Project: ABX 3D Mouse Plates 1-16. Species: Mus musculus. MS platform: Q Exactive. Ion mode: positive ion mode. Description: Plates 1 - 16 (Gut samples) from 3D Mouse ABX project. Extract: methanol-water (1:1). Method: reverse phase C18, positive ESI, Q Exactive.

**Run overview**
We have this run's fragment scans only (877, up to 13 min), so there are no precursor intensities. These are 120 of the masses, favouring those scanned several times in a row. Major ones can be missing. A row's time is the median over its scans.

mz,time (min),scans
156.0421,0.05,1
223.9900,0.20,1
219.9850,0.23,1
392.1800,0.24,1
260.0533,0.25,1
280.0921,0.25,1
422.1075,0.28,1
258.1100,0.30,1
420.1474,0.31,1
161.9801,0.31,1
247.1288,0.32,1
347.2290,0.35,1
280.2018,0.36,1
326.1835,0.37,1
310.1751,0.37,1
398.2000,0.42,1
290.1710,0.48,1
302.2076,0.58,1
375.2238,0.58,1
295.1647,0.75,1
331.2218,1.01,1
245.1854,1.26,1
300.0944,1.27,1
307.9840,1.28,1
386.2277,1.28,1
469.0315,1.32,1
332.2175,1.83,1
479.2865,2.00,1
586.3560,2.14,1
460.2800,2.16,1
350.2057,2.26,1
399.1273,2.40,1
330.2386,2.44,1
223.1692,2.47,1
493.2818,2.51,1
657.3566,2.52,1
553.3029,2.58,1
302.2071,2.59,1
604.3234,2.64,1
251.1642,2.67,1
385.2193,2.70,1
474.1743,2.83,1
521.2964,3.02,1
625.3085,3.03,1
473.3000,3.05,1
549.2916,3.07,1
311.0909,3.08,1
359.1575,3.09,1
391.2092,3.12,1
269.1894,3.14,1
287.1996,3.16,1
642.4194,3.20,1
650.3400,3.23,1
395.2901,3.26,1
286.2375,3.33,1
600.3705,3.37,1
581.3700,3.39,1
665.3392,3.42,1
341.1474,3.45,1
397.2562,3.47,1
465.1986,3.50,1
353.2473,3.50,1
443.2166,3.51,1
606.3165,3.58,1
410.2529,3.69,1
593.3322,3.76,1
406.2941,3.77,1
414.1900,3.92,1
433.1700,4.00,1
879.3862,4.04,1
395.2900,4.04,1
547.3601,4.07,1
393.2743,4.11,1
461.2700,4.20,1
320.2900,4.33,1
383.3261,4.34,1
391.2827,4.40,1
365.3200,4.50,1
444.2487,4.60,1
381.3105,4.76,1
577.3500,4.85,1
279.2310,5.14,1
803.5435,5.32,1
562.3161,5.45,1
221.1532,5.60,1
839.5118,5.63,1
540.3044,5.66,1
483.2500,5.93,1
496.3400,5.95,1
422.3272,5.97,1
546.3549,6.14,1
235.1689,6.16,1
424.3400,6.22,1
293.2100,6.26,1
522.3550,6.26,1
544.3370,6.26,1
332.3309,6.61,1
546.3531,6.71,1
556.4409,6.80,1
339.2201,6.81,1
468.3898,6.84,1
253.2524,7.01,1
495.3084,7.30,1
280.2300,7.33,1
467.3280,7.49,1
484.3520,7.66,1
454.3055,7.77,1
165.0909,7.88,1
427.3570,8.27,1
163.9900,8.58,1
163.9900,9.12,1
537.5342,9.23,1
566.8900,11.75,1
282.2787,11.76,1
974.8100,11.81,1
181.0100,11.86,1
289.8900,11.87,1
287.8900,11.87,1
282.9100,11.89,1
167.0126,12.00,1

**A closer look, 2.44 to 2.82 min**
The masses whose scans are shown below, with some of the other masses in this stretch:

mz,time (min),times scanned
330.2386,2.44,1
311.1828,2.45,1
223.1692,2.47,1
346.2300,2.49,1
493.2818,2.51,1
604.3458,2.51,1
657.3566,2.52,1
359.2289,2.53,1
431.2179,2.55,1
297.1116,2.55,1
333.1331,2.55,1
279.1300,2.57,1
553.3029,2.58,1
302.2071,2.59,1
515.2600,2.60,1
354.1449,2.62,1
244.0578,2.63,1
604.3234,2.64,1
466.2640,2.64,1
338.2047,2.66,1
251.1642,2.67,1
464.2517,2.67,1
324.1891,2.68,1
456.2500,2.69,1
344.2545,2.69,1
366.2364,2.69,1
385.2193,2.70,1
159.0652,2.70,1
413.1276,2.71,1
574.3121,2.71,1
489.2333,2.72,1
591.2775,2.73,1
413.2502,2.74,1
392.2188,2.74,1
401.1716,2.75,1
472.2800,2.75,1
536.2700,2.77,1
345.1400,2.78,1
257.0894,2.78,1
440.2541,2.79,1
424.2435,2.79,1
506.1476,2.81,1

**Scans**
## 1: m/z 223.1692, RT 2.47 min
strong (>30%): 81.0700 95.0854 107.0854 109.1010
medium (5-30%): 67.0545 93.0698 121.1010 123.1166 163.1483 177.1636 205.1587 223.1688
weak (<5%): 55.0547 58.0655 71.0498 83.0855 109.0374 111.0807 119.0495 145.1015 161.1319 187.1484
The ion is C14H23O2+.
Annotated peaks: 67.0545 C5H7+ | 81.0700 C6H9+ | 83.0855 C6H11+ | 93.0698 C7H9+ | 95.0854 C7H11+ | 107.0854 C8H11+ | 109.1010 C8H13+ | 121.1010 C9H13+ | 123.1166 C9H15+ | 163.1483 C12H19+ (loss of C2H4O2) | 177.1636 C13H21+ (loss of CH2O2) | 205.1587 C14H21O+ (loss of H2O) | 223.1688 C14H23O2+ precursor

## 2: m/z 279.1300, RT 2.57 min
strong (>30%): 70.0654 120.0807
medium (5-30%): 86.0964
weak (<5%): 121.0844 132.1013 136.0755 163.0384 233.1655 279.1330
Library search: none. Candidate ion formulas, none certain: C9H19N4O6+ 0.33. Fragments with one fitting formula: 120.0807 C8H10N+, 86.0964 C5H12N+, 70.0654 C4H8N+.

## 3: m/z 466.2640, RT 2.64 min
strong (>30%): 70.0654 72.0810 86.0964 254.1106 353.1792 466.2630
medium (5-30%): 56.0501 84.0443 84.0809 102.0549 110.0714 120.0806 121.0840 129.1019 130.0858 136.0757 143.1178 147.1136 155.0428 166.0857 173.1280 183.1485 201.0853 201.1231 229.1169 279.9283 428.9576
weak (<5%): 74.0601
C20H37N5NaO6+; most likely C20H37N5O6 as [M+Na]+. No structure assigned. This ion alone may not settle the call.
Annotated peaks: 56.0501 C3H6N+ | 70.0654 C4H8N+ | 72.0810 C4H10N+ | 74.0601 C3H8NO+ | 84.0443 C4H6NO+ | 84.0809 C5H10N+ | 86.0964 C5H12N+ | 102.0549 C4H8NO2+ | 110.0714 C5H8N3+ | 120.0806 C8H10N+ | 129.1019 C6H13N2O+ | 130.0858 C6H12NO2+ | 136.0757 C8H10NO+ | 143.1178 C7H15N2O+ | 155.0428 C4H8N2NaO3+ | 166.0857 C9H12NO2+ | 173.1280 C8H17N2O2+ | 183.1485 C10H19N2O+ | 201.0853 C6H14N2NaO4+ | 201.1231 C9H17N2O3+ | 353.1792 C14H26N4NaO5+ | 466.2630 C20H37N5NaO6+ precursor

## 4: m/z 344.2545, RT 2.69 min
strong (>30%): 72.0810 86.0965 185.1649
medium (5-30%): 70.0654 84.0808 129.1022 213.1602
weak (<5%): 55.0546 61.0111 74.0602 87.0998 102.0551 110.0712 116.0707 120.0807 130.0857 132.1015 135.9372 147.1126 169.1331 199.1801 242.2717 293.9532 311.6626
C17H34N3O4+; most likely C17H33N3O4 as [M+H]+. No structure assigned. Class: Polypeptides.
Ranked candidates for C17H33N3O4 [M+H]+: Val-Ile-Ile, CCC(C)C(NC(=O)C(NC(=O)C(N)C(C)C)C(C)CC)C(=O)O: 0.06 | Val-Ile-Leu, CCC(C)C(NC(=O)C(N)C(C)C)C(=O)NC(CC(C)C)C(=O)O: 0.04 | Val-Leu-Ile, CCC(C)C(NC(=O)C(CC(C)C)NC(=O)C(N)C(C)C)C(=O)O: 0.03 | other: 0.87
Annotated peaks: 70.0654 C4H8N+ | 72.0810 C4H10N+ | 84.0808 C5H10N+ | 86.0965 C5H12N+ | 129.1022 C6H13N2O+ | 185.1649 C10H21N2O+ | 213.1602 C11H21N2O2+

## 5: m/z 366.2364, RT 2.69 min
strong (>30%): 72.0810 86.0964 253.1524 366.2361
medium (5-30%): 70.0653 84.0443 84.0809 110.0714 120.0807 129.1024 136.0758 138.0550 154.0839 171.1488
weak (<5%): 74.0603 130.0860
Elutes with scan 4, and together they fit one molecule, C17H33N3O4, as [M+H]+ there and [M+Na]+ here. The ion is then C17H33N3NaO4+.
Annotated peaks: 70.0653 C4H8N+ | 72.0810 C4H10N+ | 74.0603 C3H8NO+ | 84.0443 C4H6NO+ | 84.0809 C5H10N+ | 86.0964 C5H12N+ | 110.0714 C5H8N3+ | 120.0807 C8H10N+ | 129.1024 C6H13N2O+ | 130.0860 C6H12NO2+ | 136.0758 C8H10NO+ | 138.0550 C7H8NO2+ | 154.0839 C6H13NNaO2+ | 171.1488 C9H19N2O+ | 253.1524 C11H22N2NaO3+ | 366.2361 C17H33N3NaO4+ precursor

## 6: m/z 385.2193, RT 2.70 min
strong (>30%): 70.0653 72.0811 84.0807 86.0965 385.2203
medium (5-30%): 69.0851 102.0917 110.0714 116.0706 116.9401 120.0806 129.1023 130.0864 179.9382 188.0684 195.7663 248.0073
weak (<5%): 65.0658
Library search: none. Candidate ion formulas, none certain: C16H29N6O5+ 0.22. Fragments with one fitting formula: 130.0864 C6H12NO2+, 129.1023 C6H13N2O+, 120.0806 C8H10N+, 116.0706 C5H10NO2+, 110.0714 C5H8N3+, 102.0917 C5H12NO+, 86.0965 C5H12N+, 84.0807 C5H10N+, 72.0811 C4H10N+, 70.0653 C4H8N+.

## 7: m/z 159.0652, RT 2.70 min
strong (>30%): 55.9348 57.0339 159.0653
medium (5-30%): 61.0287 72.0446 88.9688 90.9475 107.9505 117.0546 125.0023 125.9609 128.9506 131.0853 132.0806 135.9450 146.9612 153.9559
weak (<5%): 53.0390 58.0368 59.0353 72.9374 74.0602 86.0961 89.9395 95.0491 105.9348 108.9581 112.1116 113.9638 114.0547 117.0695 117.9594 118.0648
Ion formula probably C7H11O4+.

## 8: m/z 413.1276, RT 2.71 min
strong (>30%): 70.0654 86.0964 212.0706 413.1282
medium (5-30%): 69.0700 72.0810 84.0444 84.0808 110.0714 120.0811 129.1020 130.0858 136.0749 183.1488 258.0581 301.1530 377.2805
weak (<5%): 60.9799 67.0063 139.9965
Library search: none. Candidate ion formulas, none certain: C20H21N4O4S+ 0.65. The first would be C20H20N4O4S as [M+H]+. Under C20H21N4O4S+: assigned ions: 258.0581 C14H12NO2S+, 136.0749 C8H10NO+, 130.0858 C6H12NO2+, 129.1020 C6H13N2O+, 120.0811 C8H10N+, 110.0714 C5H8N3+, 86.0964 C5H12N+, 84.0808 C5H10N+, 84.0444 C4H6NO+, 72.0810 C4H10N+, 70.0654 C4H8N+, 69.0700 C5H9+.

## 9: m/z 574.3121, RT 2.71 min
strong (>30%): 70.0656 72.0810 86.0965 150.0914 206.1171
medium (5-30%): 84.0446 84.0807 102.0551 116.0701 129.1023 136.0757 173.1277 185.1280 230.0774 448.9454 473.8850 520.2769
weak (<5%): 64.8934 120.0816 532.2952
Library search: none. Candidate ion formulas, none certain: C30H44N3O8+ 0.24; C31H48N3O3S2+ 0.09. Fragments with one fitting formula: 150.0914 C9H12NO+, 136.0757 C8H10NO+, 129.1023 C6H13N2O+, 116.0701 C5H10NO2+, 102.0551 C4H8NO2+, 86.0965 C5H12N+, 84.0807 C5H10N+, 84.0446 C4H6NO+, 72.0810 C4H10N+, 70.0656 C4H8N+.

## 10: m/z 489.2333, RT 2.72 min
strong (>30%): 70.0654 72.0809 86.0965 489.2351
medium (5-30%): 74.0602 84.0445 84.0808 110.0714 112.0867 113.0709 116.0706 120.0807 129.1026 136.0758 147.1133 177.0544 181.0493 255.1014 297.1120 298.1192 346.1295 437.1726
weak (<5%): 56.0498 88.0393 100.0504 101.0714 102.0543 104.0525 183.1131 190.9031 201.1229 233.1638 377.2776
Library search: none. Candidate ion formulas, none certain: C24H33N4O7+ 0.11. Fragments with one fitting formula: 136.0758 C8H10NO+, 129.1026 C6H13N2O+, 120.0807 C8H10N+, 116.0706 C5H10NO2+, 113.0709 C5H9N2O+, 112.0867 C5H10N3+, 110.0714 C5H8N3+, 86.0965 C5H12N+, 84.0808 C5H10N+, 84.0445 C4H6NO+, 74.0602 C3H8NO+, 72.0809 C4H10N+, 70.0654 C4H8N+.

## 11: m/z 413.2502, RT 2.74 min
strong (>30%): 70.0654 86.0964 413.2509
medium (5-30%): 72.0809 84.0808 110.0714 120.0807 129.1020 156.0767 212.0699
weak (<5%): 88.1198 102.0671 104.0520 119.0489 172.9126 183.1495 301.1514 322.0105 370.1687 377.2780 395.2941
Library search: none. Candidate ion formulas, none certain: C18H33N6O5+ 0.12. Fragments with one fitting formula: 156.0767 C6H10N3O2+, 120.0807 C8H10N+, 110.0714 C5H8N3+, 86.0964 C5H12N+, 84.0808 C5H10N+, 72.0809 C4H10N+, 70.0654 C4H8N+.

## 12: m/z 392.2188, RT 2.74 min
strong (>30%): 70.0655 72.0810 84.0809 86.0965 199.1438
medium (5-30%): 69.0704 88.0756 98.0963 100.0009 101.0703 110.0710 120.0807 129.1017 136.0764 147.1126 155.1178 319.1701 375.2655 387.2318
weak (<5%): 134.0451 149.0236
C20H30N3O5+; most likely C20H29N3O5 as [M+H]+. No structure assigned. A better scan would help confirm this.
Annotated peaks: 69.0704 C5H9+ | 70.0655 C4H8N+ | 72.0810 C4H10N+ | 84.0809 C5H10N+ | 86.0965 C5H12N+ | 88.0756 C4H10NO+ | 98.0963 C6H12N+ | 101.0703 C4H9N2O+ | 110.0710 C5H8N3+ | 120.0807 C8H10N+ | 129.1017 C6H13N2O+ | 134.0451 C4H8NO4+ | 136.0764 C8H10NO+ | 147.1126 C6H15N2O2+ | 149.0236 C8H5O3+ | 155.1178 C8H15N2O+ | 199.1438 C10H19N2O2+

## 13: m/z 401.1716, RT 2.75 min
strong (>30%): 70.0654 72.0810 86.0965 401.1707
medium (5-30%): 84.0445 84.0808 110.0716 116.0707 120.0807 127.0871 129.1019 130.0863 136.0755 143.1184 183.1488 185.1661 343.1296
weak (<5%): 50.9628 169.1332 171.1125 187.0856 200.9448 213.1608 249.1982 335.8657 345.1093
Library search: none. Candidate ion formulas, none certain: C22H21N6O2+ 0.19. Fragments with one fitting formula: 143.1184 C7H15N2O+, 130.0863 C6H12NO2+, 127.0871 C6H11N2O+, 120.0807 C8H10N+, 116.0707 C5H10NO2+, 86.0965 C5H12N+, 84.0808 C5H10N+, 84.0445 C4H6NO+, 72.0810 C4H10N+, 70.0654 C4H8N+.

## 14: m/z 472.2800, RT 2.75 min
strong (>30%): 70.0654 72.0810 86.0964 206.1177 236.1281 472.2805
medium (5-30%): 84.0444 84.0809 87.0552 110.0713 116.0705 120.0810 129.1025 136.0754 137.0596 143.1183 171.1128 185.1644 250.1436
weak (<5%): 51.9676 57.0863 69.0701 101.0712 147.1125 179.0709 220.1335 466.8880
C26H38N3O5+; most likely C26H37N3O5 as [M+H]+. No structure assigned. Class: Phenols. A better scan would help confirm this.
Ranked candidates for C26H37N3O5 [M+H]+: COc1cc(CCC(=O)NCCCN(CCCCN)C(=O)CCc2ccc(O)cc2)ccc1O (in silico): 0.10 | COc1cc(CCC(=O)N(CCCCN)CCCNC(=O)CCc2ccc(O)cc2)ccc1O (in silico): 0.04 | other: 0.86
Annotated peaks: 69.0701 C5H9+ | 70.0654 C4H8N+ | 72.0810 C4H10N+ | 84.0444 C4H6NO+ | 84.0809 C5H10N+ | 86.0964 C5H12N+ | 87.0552 C3H7N2O+ | 110.0713 C5H8N3+ | 116.0705 C5H10NO2+ | 120.0810 C8H10N+ | 129.1025 C6H13N2O+ | 136.0754 C8H10NO+ | 137.0596 C8H9O2+ | 143.1183 C7H15N2O+ | 147.1125 C6H15N2O2+ | 171.1128 C8H15N2O2+ | 185.1644 C10H21N2O+ | 206.1177 C12H16NO2+ | 220.1335 C13H18NO2+ | 236.1281 C13H18NO3+ | 250.1436 C14H20NO3+ | 472.2805 C26H38N3O5+ precursor

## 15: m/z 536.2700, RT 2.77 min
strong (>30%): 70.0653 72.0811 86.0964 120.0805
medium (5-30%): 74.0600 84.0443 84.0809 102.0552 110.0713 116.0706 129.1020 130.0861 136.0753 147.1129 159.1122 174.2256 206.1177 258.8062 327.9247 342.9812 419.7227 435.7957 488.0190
C25H38N5O8+; most likely C25H37N5O8 as [M+H]+. No structure assigned. A better scan would help confirm this.
Ranked candidates for C25H37N5O8 [M+H]+: CC(C)CC(NC(=O)C(N)CCC(=O)O)C(=O)NC(CCC(N)=O)C(=O)NC(Cc1ccccc1)C(=O)O (in silico): 0.12 | other: 0.88
Annotated peaks: 70.0653 C4H8N+ | 72.0811 C4H10N+ | 74.0600 C3H8NO+ | 84.0443 C4H6NO+ | 84.0809 C5H10N+ | 86.0964 C5H12N+ | 102.0552 C4H8NO2+ | 110.0713 C5H8N3+ | 116.0706 C5H10NO2+ | 120.0805 C8H10N+ | 129.1020 C6H13N2O+ | 130.0861 C6H12NO2+ | 136.0753 C8H10NO+ | 147.1129 C6H15N2O2+ | 159.1122 C7H15N2O2+ | 206.1177 C12H16NO2+

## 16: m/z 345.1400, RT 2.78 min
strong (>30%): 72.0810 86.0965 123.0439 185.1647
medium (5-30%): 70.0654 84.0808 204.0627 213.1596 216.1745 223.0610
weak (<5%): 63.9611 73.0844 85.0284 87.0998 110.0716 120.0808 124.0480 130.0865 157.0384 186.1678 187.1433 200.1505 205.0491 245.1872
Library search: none. Candidate ion formulas, none certain: C13H21N4O7+ 0.30. Fragments with one fitting formula: 123.0439 C7H7O2+, 86.0965 C5H12N+, 84.0808 C5H10N+, 72.0810 C4H10N+, 70.0654 C4H8N+.

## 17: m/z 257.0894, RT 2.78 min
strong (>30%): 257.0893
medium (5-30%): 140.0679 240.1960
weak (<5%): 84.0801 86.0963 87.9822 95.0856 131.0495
The ion is C12H14N2NaO3+. This ion alone may not settle the call.

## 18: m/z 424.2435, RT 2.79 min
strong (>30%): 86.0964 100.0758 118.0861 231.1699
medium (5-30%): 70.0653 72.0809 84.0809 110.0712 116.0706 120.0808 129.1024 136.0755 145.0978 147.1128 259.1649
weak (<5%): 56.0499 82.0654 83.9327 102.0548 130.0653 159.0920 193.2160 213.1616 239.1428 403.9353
C21H34N3O6+; most likely C21H33N3O6 as [M+H]+. No structure assigned.
Annotated peaks: 56.0499 C3H6N+ | 70.0653 C4H8N+ | 72.0809 C4H10N+ | 82.0654 C5H8N+ | 84.0809 C5H10N+ | 86.0964 C5H12N+ | 100.0758 C5H10NO+ | 102.0548 C4H8NO2+ | 110.0712 C5H8N3+ | 116.0706 C5H10NO2+ | 118.0861 C5H12NO2+ | 120.0808 C8H10N+ | 129.1024 C6H13N2O+ | 130.0653 C9H8N+ | 136.0755 C8H10NO+ | 145.0978 C6H13N2O2+ | 147.1128 C6H15N2O2+ | 159.0920 C10H11N2+ | 231.1699 C11H23N2O3+ | 259.1649 C12H23N2O4+

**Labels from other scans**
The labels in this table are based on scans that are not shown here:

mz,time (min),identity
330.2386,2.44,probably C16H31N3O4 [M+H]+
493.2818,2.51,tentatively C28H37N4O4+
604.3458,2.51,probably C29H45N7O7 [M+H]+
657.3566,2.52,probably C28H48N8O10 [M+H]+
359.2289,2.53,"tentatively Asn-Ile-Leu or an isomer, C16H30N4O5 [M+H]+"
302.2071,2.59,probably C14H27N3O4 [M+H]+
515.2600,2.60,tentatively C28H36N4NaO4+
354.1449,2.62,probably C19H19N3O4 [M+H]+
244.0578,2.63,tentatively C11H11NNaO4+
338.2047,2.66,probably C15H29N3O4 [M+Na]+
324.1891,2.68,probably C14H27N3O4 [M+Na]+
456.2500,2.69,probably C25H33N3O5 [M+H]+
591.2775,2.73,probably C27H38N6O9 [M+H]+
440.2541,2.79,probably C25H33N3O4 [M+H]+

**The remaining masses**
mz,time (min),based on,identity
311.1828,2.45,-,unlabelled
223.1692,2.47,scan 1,C14H23O2+
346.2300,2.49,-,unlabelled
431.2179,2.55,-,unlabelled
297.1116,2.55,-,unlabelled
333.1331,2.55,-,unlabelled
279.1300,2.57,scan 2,unlabelled
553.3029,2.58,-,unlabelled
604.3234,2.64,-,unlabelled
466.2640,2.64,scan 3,probably C20H37N5O6 [M+Na]+
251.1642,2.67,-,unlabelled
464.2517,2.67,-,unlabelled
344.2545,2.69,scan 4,probably C17H33N3O4 [M+H]+
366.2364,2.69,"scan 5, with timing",probably [M+Na]+ of the molecule that gives 344.2545 (C17H33N3O4)
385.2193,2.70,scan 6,unlabelled
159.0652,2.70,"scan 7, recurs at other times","tentatively C7H11O4+ (perhaps background, or a peak's tail)"
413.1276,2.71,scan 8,unlabelled
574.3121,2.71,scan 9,unlabelled
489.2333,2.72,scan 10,unlabelled
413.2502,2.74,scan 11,unlabelled
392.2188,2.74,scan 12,probably C20H29N3O5 [M+H]+
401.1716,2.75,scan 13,unlabelled
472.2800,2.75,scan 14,probably C26H37N3O5 [M+H]+
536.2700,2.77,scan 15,probably C25H37N5O8 [M+H]+
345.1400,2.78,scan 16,unlabelled
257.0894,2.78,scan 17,probably C12H14N2NaO3+
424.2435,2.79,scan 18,probably C21H33N3O6 [M+H]+
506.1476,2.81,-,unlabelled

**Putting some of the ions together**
- At 2.69 min, 2 masses probably come from one molecule, C17H33N3O4: 344.2545 [M+H]+ and 366.2364 [M+Na]+.